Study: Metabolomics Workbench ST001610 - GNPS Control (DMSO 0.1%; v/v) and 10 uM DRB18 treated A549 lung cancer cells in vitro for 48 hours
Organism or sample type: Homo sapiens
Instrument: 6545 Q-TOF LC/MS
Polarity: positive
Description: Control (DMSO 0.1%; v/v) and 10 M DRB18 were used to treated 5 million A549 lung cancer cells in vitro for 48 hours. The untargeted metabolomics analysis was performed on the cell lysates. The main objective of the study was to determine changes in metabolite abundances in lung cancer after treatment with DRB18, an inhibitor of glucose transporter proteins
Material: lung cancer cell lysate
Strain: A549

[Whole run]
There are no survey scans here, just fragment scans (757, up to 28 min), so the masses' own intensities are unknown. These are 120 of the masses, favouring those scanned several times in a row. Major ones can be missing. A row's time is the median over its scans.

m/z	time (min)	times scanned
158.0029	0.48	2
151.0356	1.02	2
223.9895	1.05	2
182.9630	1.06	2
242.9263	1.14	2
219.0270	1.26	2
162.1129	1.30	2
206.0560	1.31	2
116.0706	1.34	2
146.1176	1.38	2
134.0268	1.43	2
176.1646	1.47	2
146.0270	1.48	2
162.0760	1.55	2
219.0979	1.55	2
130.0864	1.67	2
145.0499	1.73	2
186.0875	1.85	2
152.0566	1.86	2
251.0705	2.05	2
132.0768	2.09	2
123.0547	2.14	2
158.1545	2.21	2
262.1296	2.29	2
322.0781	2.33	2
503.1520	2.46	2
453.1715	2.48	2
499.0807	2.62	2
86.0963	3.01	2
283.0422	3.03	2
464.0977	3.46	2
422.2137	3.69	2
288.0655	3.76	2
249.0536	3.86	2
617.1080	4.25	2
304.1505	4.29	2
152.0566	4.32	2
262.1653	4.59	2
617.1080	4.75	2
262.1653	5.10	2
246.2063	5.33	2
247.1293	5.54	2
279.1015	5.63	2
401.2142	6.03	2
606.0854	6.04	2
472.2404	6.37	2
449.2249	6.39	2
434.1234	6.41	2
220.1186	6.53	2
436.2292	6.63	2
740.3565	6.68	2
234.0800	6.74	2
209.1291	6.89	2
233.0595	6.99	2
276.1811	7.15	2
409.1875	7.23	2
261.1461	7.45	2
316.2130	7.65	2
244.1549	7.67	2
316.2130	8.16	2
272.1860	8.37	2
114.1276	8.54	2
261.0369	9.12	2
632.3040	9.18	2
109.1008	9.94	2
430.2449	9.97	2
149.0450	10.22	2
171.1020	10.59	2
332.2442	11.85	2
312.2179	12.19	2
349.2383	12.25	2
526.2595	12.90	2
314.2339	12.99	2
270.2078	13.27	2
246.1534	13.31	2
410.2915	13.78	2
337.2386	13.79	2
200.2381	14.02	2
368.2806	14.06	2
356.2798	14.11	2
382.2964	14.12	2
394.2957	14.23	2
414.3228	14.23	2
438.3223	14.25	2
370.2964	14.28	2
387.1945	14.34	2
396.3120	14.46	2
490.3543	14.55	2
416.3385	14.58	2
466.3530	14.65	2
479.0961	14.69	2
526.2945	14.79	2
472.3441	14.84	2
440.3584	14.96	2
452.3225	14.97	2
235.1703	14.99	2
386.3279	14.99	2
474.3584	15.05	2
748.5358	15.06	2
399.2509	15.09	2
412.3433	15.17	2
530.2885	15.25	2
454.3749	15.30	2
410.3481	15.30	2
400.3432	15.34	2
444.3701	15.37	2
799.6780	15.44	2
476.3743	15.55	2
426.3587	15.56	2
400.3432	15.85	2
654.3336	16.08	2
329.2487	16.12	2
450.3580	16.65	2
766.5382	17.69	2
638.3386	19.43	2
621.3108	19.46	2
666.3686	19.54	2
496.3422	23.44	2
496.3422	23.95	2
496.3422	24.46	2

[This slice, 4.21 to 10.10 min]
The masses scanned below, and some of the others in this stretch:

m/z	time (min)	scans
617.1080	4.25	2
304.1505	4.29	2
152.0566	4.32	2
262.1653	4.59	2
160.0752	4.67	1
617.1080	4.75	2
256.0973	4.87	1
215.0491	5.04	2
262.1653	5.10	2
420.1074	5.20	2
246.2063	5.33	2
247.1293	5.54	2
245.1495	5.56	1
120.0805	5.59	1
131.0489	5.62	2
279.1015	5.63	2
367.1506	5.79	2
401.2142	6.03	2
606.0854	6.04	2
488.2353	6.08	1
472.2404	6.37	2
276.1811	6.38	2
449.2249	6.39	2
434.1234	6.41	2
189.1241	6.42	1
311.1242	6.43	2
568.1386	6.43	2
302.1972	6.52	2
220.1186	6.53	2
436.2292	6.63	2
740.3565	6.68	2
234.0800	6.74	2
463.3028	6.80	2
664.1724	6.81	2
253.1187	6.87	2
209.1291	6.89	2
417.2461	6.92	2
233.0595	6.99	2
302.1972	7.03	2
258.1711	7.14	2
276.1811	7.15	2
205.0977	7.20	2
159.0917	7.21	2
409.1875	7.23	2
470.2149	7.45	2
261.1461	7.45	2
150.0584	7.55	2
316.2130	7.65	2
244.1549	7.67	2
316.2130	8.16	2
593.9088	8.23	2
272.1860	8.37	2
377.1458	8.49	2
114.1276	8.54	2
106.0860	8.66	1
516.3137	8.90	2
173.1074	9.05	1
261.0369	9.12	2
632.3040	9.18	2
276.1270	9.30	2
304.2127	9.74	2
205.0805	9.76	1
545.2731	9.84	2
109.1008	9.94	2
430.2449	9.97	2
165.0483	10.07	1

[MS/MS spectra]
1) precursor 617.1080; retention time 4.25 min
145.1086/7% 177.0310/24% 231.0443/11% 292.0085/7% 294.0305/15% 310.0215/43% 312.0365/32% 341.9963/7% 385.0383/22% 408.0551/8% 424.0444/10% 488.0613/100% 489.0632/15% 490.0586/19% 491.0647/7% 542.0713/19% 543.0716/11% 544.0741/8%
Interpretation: Neutral losses: C2H5NO2 to 542.0713, C5H7NO3 to 488.0613.

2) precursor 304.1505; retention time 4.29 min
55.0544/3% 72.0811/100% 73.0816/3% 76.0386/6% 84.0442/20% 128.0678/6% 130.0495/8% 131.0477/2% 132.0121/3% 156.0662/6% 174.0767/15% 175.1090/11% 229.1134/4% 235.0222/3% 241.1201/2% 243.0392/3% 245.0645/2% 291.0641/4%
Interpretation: Likely formula C12H21N3O6 ([M+H]+, ion C12H22N3O6+). Confidence 0.98.
Ranked candidates for C12H21N3O6 [M+H]+:
gamma-Glu-Val-Gly, CC(C)C(NC(=O)CCC(N)C(=O)O)C(=O)NCC(=O)O (11%)
something else (89%)
Fragment ions:
174.0767 C7H12NO4+ loss of C5H10N2O2
156.0662 C7H10NO3+ loss of C5H12N2O3
130.0495 C5H8NO3+ loss of C7H14N2O3
84.0442 C4H6NO+
76.0386 C2H6NO2+
72.0811 C4H10N+

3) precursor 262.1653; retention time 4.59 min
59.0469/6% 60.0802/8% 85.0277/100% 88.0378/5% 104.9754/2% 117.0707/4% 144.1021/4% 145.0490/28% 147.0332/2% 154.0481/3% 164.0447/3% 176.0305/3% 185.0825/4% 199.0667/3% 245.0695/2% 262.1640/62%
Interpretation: Fragments are those of a acylcarnitine. Mass fits CAR 5:0;O, C12H23NO5, as [M+H]+.
Fragment ions:
262.1640 precursor
145.0490 C6H9O4+ loss of C6H15NO
85.0277 C4H5O2+ loss of C8H19NO3
60.0802 C3H10N+

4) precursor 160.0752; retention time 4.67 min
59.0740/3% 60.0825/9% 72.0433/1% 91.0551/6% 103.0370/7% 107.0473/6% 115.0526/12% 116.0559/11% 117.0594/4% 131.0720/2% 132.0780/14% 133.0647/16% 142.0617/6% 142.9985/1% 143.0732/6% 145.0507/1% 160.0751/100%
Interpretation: Likely formula C10H9NO ([M+H]+, ion C10H10NO+).

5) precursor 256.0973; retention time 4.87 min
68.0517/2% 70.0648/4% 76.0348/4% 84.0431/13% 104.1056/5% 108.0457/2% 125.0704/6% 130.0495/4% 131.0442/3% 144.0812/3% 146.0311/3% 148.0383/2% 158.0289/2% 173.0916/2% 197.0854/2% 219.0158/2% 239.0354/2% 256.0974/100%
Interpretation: By mass alone: 144.0812 C10H10N+, 70.0648 C4H8N+.

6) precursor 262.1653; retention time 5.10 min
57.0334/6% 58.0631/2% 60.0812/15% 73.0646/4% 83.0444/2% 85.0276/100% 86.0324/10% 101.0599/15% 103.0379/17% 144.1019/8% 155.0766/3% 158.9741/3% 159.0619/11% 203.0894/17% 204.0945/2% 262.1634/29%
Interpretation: CAR 5:0;O, C12H23NO5, [M+H]+; acylcarnitine by its class-specific fragments.
Fragment ions:
262.1634 precursor
144.1019 C7H14NO2+ loss of C5H10O3
103.0379 C4H7O3+ loss of C8H17NO2
101.0599 C5H9O2+ loss of C7H15NO3
85.0276 C4H5O2+ loss of C8H19NO3
73.0646 C4H9O+ loss of C8H15NO4
60.0812 C3H10N+
57.0334 C3H5O+

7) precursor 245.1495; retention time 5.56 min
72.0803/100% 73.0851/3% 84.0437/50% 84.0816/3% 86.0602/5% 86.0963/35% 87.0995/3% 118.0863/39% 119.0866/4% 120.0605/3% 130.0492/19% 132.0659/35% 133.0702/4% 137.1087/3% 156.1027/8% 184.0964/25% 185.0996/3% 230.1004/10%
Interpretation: Likely formula C11H20N2O4 ([M+H]+, ion C11H21N2O4+). Confidence 0.96. Likely class: Carboxylic acids and derivatives.
Ranked candidates for C11H20N2O4 [M+H]+:
CC(C)CC(N)C(=O)N1CC(O)CC1C(=O)O (31%)
isoleucyl-hydroxyproline, CCC(C)C(N)C(=O)N1CC(O)CC1C(=O)O (19%)
something else (50%)
Fragment ions:
184.0964 C9H14NO3+ loss of C2H7NO
132.0659 C5H10NO3+ loss of C6H11NO
130.0492 C5H8NO3+ loss of C6H13NO
118.0863 C5H12NO2+ loss of C6H9NO2
86.0963 C5H12N+ loss of C6H9NO4
86.0602 C4H8NO+ loss of C7H13NO3
84.0437 C4H6NO+ loss of C7H15NO3
72.0803 C4H10N+ loss of C7H11NO4

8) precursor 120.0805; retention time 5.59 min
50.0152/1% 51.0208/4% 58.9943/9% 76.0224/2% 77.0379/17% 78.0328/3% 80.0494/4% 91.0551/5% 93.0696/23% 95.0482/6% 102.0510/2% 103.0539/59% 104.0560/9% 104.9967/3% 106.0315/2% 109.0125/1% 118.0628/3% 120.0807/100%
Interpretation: The ion is C8H10N+. May be an in-source fragment. Confidence 0.91.
Fragment ions:
120.0807 precursor
103.0539 C8H7+ loss of NH3
93.0696 C7H9+ loss of HCN
80.0494 C5H6N+ loss of C3H4
78.0328 C5H4N+ loss of C3H6
77.0379 C6H5+ loss of C2H5N

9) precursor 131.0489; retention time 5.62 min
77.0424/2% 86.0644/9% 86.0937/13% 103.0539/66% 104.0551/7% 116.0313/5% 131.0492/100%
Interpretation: The ion is C9H7O+. Confidence 1.00.
Fragment ions:
131.0492 precursor
103.0539 C8H7+ loss of CO

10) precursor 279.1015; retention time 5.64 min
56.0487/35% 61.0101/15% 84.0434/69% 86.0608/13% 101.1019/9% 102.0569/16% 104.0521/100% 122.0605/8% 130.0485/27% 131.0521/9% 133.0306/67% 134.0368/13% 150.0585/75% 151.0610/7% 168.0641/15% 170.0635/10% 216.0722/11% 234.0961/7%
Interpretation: Putatively gamma-Glutamylmethionine (C10H18N2O5S, [M+H]+): CSCCC(N=C(O)CCC(N)C(=O)O)C(=O)O.
Fragment ions:
170.0635 C8H12NOS+ loss of C2H7NO4
150.0585 C5H12NO2S+ loss of C5H7NO3
133.0306 C5H9O2S+ from *C(CCSC)C(=O)O
122.0605 C7H8NO+
104.0521 C4H10NS+ loss of C6H9NO5
86.0608 C4H8NO+ loss of C6H11NO4S
84.0434 C4H6NO+ loss of C6H13NO4S
61.0101 C2H5S+
56.0487 C3H6N+

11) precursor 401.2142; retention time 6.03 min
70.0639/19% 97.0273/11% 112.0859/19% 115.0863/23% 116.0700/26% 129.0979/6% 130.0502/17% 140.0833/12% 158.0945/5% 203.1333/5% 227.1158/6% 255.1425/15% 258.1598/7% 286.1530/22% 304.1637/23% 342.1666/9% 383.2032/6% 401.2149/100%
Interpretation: Likely formula C16H28N6O6 ([M+H]+, ion C16H29N6O6+). Confidence 0.94.
Fragment ions:
401.2149 precursor
383.2032 C16H27N6O5+ loss of H2O
342.1666 C15H24N3O6+ loss of CH5N3
258.1598 C15H20N3O+
227.1158 C11H17NO4+•
130.0502 C5H8NO3+
116.0700 C5H10NO2+
115.0863 C5H11N2O+
112.0859 C5H10N3+

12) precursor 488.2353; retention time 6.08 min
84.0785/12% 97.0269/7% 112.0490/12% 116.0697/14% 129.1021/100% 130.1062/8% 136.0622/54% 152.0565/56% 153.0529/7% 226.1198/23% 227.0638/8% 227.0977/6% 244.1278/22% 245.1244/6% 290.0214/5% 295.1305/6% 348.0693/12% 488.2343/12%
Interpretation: Likely formula C20H33N5O9 ([M+H]+, ion C20H34N5O9+). Confidence 0.94.
Ranked candidates for C20H33N5O9 [M+H]+:
Ac-SDKP, CC(=O)NC(CO)C(=O)NC(CC(=O)O)C(=O)NC(CCCCN)C(=O)N1CCCC1C(=O)O (50%)
NCCCCC(NC(=O)C(CC(=O)O)NC(=O)C(N)CCC(=O)O)C(=O)N1CCCC1C(=O)O (in silico) (6%)
something else (44%)
Fragment ions:
488.2343 precursor
245.1244 C9H17N4O4+
244.1278 C10H18N3O4+
227.0977 C5H15N4O6+
152.0565 C5H6N5O+
136.0622 C5H6N5+
129.1021 C6H13N2O+
116.0697 C5H10NO2+

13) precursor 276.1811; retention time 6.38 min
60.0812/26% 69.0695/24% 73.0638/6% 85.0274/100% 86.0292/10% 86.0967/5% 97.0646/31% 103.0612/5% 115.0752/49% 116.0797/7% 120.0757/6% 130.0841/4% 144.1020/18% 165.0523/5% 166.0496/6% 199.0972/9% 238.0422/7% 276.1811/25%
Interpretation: Lipid: CAR 6:0;O (C13H25NO5, [M+H]+).
Fragment ions:
276.1811 precursor
199.0972 C10H15O4+
144.1020 C7H14NO2+ loss of C6H12O3
115.0752 C6H11O2+ loss of C7H15NO3
97.0646 C6H9O+ loss of C7H17NO4
86.0967 C5H12N+ loss of C8H14O5
85.0274 C4H5O2+ loss of C9H21NO3
73.0638 C4H9O+
69.0695 C5H9+
60.0812 C3H10N+

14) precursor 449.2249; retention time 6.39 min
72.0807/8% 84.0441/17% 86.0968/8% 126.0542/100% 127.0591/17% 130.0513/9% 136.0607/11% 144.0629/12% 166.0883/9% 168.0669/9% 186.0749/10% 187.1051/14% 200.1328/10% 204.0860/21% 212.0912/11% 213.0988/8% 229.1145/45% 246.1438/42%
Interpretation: Likely formula C18H32N4O9 ([M+H]+, ion C18H33N4O9+). Confidence 0.94.
Ranked candidates for C18H32N4O9 [M+H]+:
CC(=O)NC1C(NC(=O)CC(N)C(=O)NC(CC(C)C)C(=O)O)OC(CO)C(O)C1O (in silico) (10%)
CCC(C)C(NC(=O)C(N)CC(=O)NC1OC(CO)C(O)C(O)C1NC(C)=O)C(=O)O (in silico) (3%)
something else (87%)
Fragment ions:
246.1438 C10H20N3O4+
229.1145 C5H17N4O6+
213.0988 C8H13N4O3+
212.0912 C10H14NO4+
204.0860 C8H14NO5+
186.0749 C8H12NO4+
136.0607 C4H10NO4+
126.0542 C6H8NO2+
86.0968 C5H12N+
84.0441 C4H6NO+
72.0807 C4H10N+

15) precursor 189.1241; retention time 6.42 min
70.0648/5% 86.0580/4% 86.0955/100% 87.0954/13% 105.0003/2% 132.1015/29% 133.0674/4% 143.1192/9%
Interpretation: Likely formula C8H16N2O3 ([M+H]+, ion C8H17N2O3+). Confidence 0.95.
Ranked candidates for C8H16N2O3 [M+H]+:
Gly-Ile, CCC(C)C(NC(=O)CN)C(=O)O (15%)
Gly-Leu, CC(C)CC(NC(=O)CN)C(=O)O (12%)
something else (73%)
Fragment ions:
132.1015 C6H14NO2+ loss of C2H3NO
86.0955 C5H12N+ loss of C3H5NO3
70.0648 C4H8N+ loss of C4H9NO3

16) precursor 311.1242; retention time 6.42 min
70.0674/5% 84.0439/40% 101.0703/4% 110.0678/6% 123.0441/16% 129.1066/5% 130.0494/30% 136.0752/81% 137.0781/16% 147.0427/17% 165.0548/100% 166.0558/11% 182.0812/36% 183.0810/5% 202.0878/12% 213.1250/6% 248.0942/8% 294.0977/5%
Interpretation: Tentative: Glutamyltyrosine (C14H18N2O6, [M+H]+), NC(CCC(O)=NC(Cc1ccc(O)cc1)C(=O)O)C(=O)O, or a close isomer.
Fragment ions:
294.0977 C14H16NO6+ loss of NH3
182.0812 C9H12NO3+ loss of C5H7NO3
165.0548 C9H9O3+ loss of C5H10N2O3
136.0752 C8H10NO+ loss of C6H9NO5
130.0494 C5H8NO3+ loss of C9H11NO3
123.0441 C7H7O2+ loss of C7H12N2O4
84.0439 C4H6NO+

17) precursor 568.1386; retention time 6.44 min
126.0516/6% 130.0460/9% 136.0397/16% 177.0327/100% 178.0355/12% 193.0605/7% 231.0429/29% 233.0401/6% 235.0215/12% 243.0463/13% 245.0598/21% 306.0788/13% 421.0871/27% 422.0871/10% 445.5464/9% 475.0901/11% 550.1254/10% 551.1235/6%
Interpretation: C25H20F2N7O7+ fits the precursor's mass; [M+H]+ of C25H19F2N7O7. Structure not assigned.
Fragment ions:
550.1254 C25H18F2N7O6+ loss of H2O

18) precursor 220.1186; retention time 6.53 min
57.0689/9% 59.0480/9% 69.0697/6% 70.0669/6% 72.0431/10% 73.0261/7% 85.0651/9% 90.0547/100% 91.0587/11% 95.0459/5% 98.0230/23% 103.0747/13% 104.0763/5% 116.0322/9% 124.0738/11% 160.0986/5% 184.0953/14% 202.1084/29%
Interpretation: The ion is C9H18NO5+. Another ion of the same compound would help confirm this. Confidence 0.97.
Fragment ions:
103.0747 C5H11O2+ loss of C4H7NO3
98.0230 C4H4NO2+
90.0547 C3H8NO2+ loss of C6H10O3
85.0651 C5H9O+ loss of C4H9NO4
69.0697 C5H9+ loss of C4H9NO5
57.0689 C4H9+ loss of C5H9NO5

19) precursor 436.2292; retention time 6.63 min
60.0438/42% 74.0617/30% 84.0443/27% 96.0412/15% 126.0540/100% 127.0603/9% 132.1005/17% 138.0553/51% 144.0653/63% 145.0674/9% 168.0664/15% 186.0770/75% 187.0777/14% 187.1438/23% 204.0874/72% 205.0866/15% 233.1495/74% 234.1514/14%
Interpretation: Likely formula C18H33N3O9 ([M+H]+, ion C18H34N3O9+). Confidence 0.98.
Ranked candidates for C18H33N3O9 [M+H]+:
CC(=O)NC1C(OC(C)C(N)C(=O)NC(CC(C)C)C(=O)O)OC(CO)C(O)C1O (in silico) (10%)
CCC(C)C(NC(=O)C(N)C(C)OC1OC(CO)C(O)C(O)C1NC(C)=O)C(=O)O (in silico) (6%)
something else (84%)
Fragment ions:
233.1495 C10H21N2O4+
205.0866 C12H13O3+
204.0874 C8H14NO5+
187.1438 C9H19N2O2+
144.0653 C6H10NO3+
138.0553 C7H8NO2+
126.0540 C6H8NO2+
84.0443 C4H6NO+
60.0438 C2H6NO+

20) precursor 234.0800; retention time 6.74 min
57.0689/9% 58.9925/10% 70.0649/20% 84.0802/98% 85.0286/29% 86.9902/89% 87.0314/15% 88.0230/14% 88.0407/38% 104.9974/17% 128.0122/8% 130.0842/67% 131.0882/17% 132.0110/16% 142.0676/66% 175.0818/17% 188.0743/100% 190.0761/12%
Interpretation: Likely formula C9H15NO4S ([M+H]+, ion C9H16NO4S+). Confidence 0.94.
Ranked candidates for C9H15NO4S [M+H]+:
CC(C)CC1(C(=O)O)NC(C(=O)O)CS1 (in silico) (16%)
something else (84%)
Fragment ions:
188.0743 C8H14NO2S+ loss of CH2O2
142.0676 C7H12NS+ loss of C2H4O4
132.0110 C4H6NO2S+ loss of C5H10O2
86.9902 C3H3OS+ loss of C6H13NO3
85.0286 C4H5O2+ loss of C5H11NO2S
84.0802 C5H10N+ loss of C4H6O4S
70.0649 C4H8N+ loss of C5H8O4S
57.0689 C4H9+ loss of C5H7NO4S

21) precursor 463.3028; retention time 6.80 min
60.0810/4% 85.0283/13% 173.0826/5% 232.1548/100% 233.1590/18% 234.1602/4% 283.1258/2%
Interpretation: The ion is C22H43N2O8+. Confidence 0.97.
Fragment ions:
232.1548 C11H22NO4+
85.0283 C4H5O2+

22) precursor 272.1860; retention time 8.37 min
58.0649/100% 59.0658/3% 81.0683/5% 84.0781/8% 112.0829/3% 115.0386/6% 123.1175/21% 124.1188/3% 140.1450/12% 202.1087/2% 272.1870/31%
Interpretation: Ion formula probably C14H26NO4+. This spectrum alone may not be enough to confirm it. Confidence 0.63.
Fragment ions:
272.1870 precursor
123.1175 C9H15+ loss of C5H11NO4
115.0386 C5H7O3+ loss of C9H19NO

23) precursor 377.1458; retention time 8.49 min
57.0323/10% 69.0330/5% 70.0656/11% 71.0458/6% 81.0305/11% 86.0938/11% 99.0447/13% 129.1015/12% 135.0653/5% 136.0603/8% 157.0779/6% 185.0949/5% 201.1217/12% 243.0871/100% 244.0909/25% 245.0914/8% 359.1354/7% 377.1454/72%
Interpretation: [M+H]+ of C17H20N4O6; best candidate, uncertain: Riboflavin, Cc1cc2nc3c(=O)[nH]c(=O)nc-3n(CC(O)C(O)C(O)CO)c2cc1C. A better scan would help confirm this. Confidence 0.54.
Ranked candidates for C17H20N4O6 [M+H]+:
Riboflavin, Cc1cc2nc3c(=O)[nH]c(=O)nc-3n(CC(O)C(O)C(O)CO)c2cc1C (54%)
Cc1ccc2c(nc3c(=O)[nH]c(=O)nc-3n2CC(O)C(O)C(O)CO)c1C (9%)
C=c1nc2c(c(=O)[nH]1)=Nc1cc(C)c(O)cc1N2CC(O)C(O)C(O)CO (4%)
something else (33%)
Fragment ions:
377.1454 precursor
359.1354 C17H19N4O5+ loss of H2O
185.0949 C13H13O+ loss of C4H8N4O5
136.0603 C4H10NO4+
135.0653 C5H11O4+
129.1015 C6H13N2O+
99.0447 C5H7O2+
70.0656 C4H8N+
69.0330 C4H5O+

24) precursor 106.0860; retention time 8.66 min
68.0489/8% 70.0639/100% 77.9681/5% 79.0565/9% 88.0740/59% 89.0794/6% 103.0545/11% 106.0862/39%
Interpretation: Neutral losses: H2O to 88.0740, 2 H2O to 70.0639.

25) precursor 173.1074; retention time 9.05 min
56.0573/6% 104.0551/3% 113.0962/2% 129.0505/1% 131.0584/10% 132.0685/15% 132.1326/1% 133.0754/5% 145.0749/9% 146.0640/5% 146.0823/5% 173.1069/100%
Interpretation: The ion is C11H13N2+. A better scan would help confirm this.

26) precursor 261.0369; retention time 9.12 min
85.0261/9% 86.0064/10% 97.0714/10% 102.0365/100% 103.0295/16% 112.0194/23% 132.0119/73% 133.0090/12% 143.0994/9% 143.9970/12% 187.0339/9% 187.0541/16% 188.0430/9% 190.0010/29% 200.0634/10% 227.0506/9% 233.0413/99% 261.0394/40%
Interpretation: Neutral losses: CO to 233.0413. Tentative formulas, best first: C9H13N2O3S2+ 0.36.

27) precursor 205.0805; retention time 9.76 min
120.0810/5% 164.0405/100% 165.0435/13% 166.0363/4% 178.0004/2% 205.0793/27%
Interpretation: Likely formula C11H12N2S ([M+H]+, ion C11H13N2S+). Confidence 0.77.
Ranked candidates for C11H12N2S [M+H]+:
1-methyl-2-prop-2-enylsulfanylbenzimidazole, C=CCSc1nc2ccccc2n1C (21%)
something else (79%)
Fragment ions:
205.0793 precursor
164.0405 C8H8N2S+•
120.0810 C8H10N+ loss of C3H3NS

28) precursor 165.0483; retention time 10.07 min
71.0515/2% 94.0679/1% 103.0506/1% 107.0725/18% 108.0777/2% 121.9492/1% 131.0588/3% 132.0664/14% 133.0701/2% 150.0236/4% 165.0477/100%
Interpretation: Likely formula C8H8N2S ([M+H]+, ion C8H9N2S+). A better scan would help confirm this. Confidence 0.84.
Fragment ions:
165.0477 precursor
150.0236 C7H6N2S+•
107.0725 C7H9N+•

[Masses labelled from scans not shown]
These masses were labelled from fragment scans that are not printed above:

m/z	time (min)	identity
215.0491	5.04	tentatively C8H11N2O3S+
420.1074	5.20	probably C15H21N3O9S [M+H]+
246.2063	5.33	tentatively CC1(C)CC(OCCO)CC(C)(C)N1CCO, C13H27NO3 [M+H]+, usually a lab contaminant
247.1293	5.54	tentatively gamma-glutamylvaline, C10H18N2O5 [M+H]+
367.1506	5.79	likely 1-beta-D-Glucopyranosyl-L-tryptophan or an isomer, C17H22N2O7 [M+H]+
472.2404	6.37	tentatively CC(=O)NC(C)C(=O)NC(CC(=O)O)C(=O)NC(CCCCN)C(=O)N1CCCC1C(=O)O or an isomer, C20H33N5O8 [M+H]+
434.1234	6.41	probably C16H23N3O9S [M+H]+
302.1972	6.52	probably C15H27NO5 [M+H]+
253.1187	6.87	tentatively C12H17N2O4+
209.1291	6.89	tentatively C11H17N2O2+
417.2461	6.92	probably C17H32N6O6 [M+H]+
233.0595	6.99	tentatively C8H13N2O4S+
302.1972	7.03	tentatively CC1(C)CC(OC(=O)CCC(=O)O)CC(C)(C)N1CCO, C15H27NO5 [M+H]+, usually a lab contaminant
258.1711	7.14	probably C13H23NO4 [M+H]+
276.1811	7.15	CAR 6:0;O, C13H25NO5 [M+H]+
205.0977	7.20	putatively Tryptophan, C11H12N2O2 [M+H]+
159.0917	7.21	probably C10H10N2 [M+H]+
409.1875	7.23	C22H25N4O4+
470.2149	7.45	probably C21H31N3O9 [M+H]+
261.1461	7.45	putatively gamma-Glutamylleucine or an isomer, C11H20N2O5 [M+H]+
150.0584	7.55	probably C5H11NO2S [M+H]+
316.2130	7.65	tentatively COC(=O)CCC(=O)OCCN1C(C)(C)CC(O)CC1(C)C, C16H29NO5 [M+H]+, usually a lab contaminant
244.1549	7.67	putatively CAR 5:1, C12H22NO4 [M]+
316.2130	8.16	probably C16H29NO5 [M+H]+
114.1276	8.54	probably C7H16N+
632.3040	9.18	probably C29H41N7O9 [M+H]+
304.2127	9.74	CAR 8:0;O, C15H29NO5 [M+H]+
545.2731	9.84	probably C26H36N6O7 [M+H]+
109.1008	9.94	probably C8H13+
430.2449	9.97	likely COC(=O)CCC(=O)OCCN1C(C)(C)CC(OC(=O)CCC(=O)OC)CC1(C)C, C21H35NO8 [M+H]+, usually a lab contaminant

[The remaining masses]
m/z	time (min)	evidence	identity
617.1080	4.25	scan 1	unassigned
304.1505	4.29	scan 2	probably C12H21N3O6 [M+H]+
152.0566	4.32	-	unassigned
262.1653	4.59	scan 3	CAR 5:0;O, C12H23NO5 [M+H]+
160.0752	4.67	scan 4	probably C10H9NO [M+H]+
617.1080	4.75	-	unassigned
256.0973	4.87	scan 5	unassigned
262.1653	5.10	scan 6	CAR 5:0;O, C12H23NO5 [M+H]+
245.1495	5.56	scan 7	probably C11H20N2O4 [M+H]+
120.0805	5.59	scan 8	probably C8H10N+
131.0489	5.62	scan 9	C9H7O+
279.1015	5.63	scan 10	putatively gamma-Glutamylmethionine, C10H18N2O5S [M+H]+
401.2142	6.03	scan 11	probably C16H28N6O6 [M+H]+
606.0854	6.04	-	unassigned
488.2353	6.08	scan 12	probably C20H33N5O9 [M+H]+
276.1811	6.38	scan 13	CAR 6:0;O, C13H25NO5 [M+H]+
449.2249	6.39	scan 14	probably C18H32N4O9 [M+H]+
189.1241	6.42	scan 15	probably C8H16N2O3 [M+H]+
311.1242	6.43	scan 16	tentatively Glutamyltyrosine or an isomer, C14H18N2O6 [M+H]+
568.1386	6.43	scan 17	probably C25H19F2N7O7 [M+H]+
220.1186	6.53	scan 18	probably C9H18NO5+
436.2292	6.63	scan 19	probably C18H33N3O9 [M+H]+
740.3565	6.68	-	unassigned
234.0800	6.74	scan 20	probably C9H15NO4S [M+H]+
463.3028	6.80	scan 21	C22H43N2O8+
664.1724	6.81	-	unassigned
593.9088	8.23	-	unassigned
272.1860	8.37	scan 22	tentatively C14H26NO4+
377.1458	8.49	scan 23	tentatively Riboflavin, C17H20N4O6 [M+H]+
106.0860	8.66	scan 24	unassigned
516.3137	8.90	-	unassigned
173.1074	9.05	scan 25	probably C11H13N2+
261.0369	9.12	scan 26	unassigned
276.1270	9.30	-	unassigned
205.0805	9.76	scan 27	probably C11H12N2S [M+H]+
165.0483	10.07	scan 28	probably C8H8N2S [M+H]+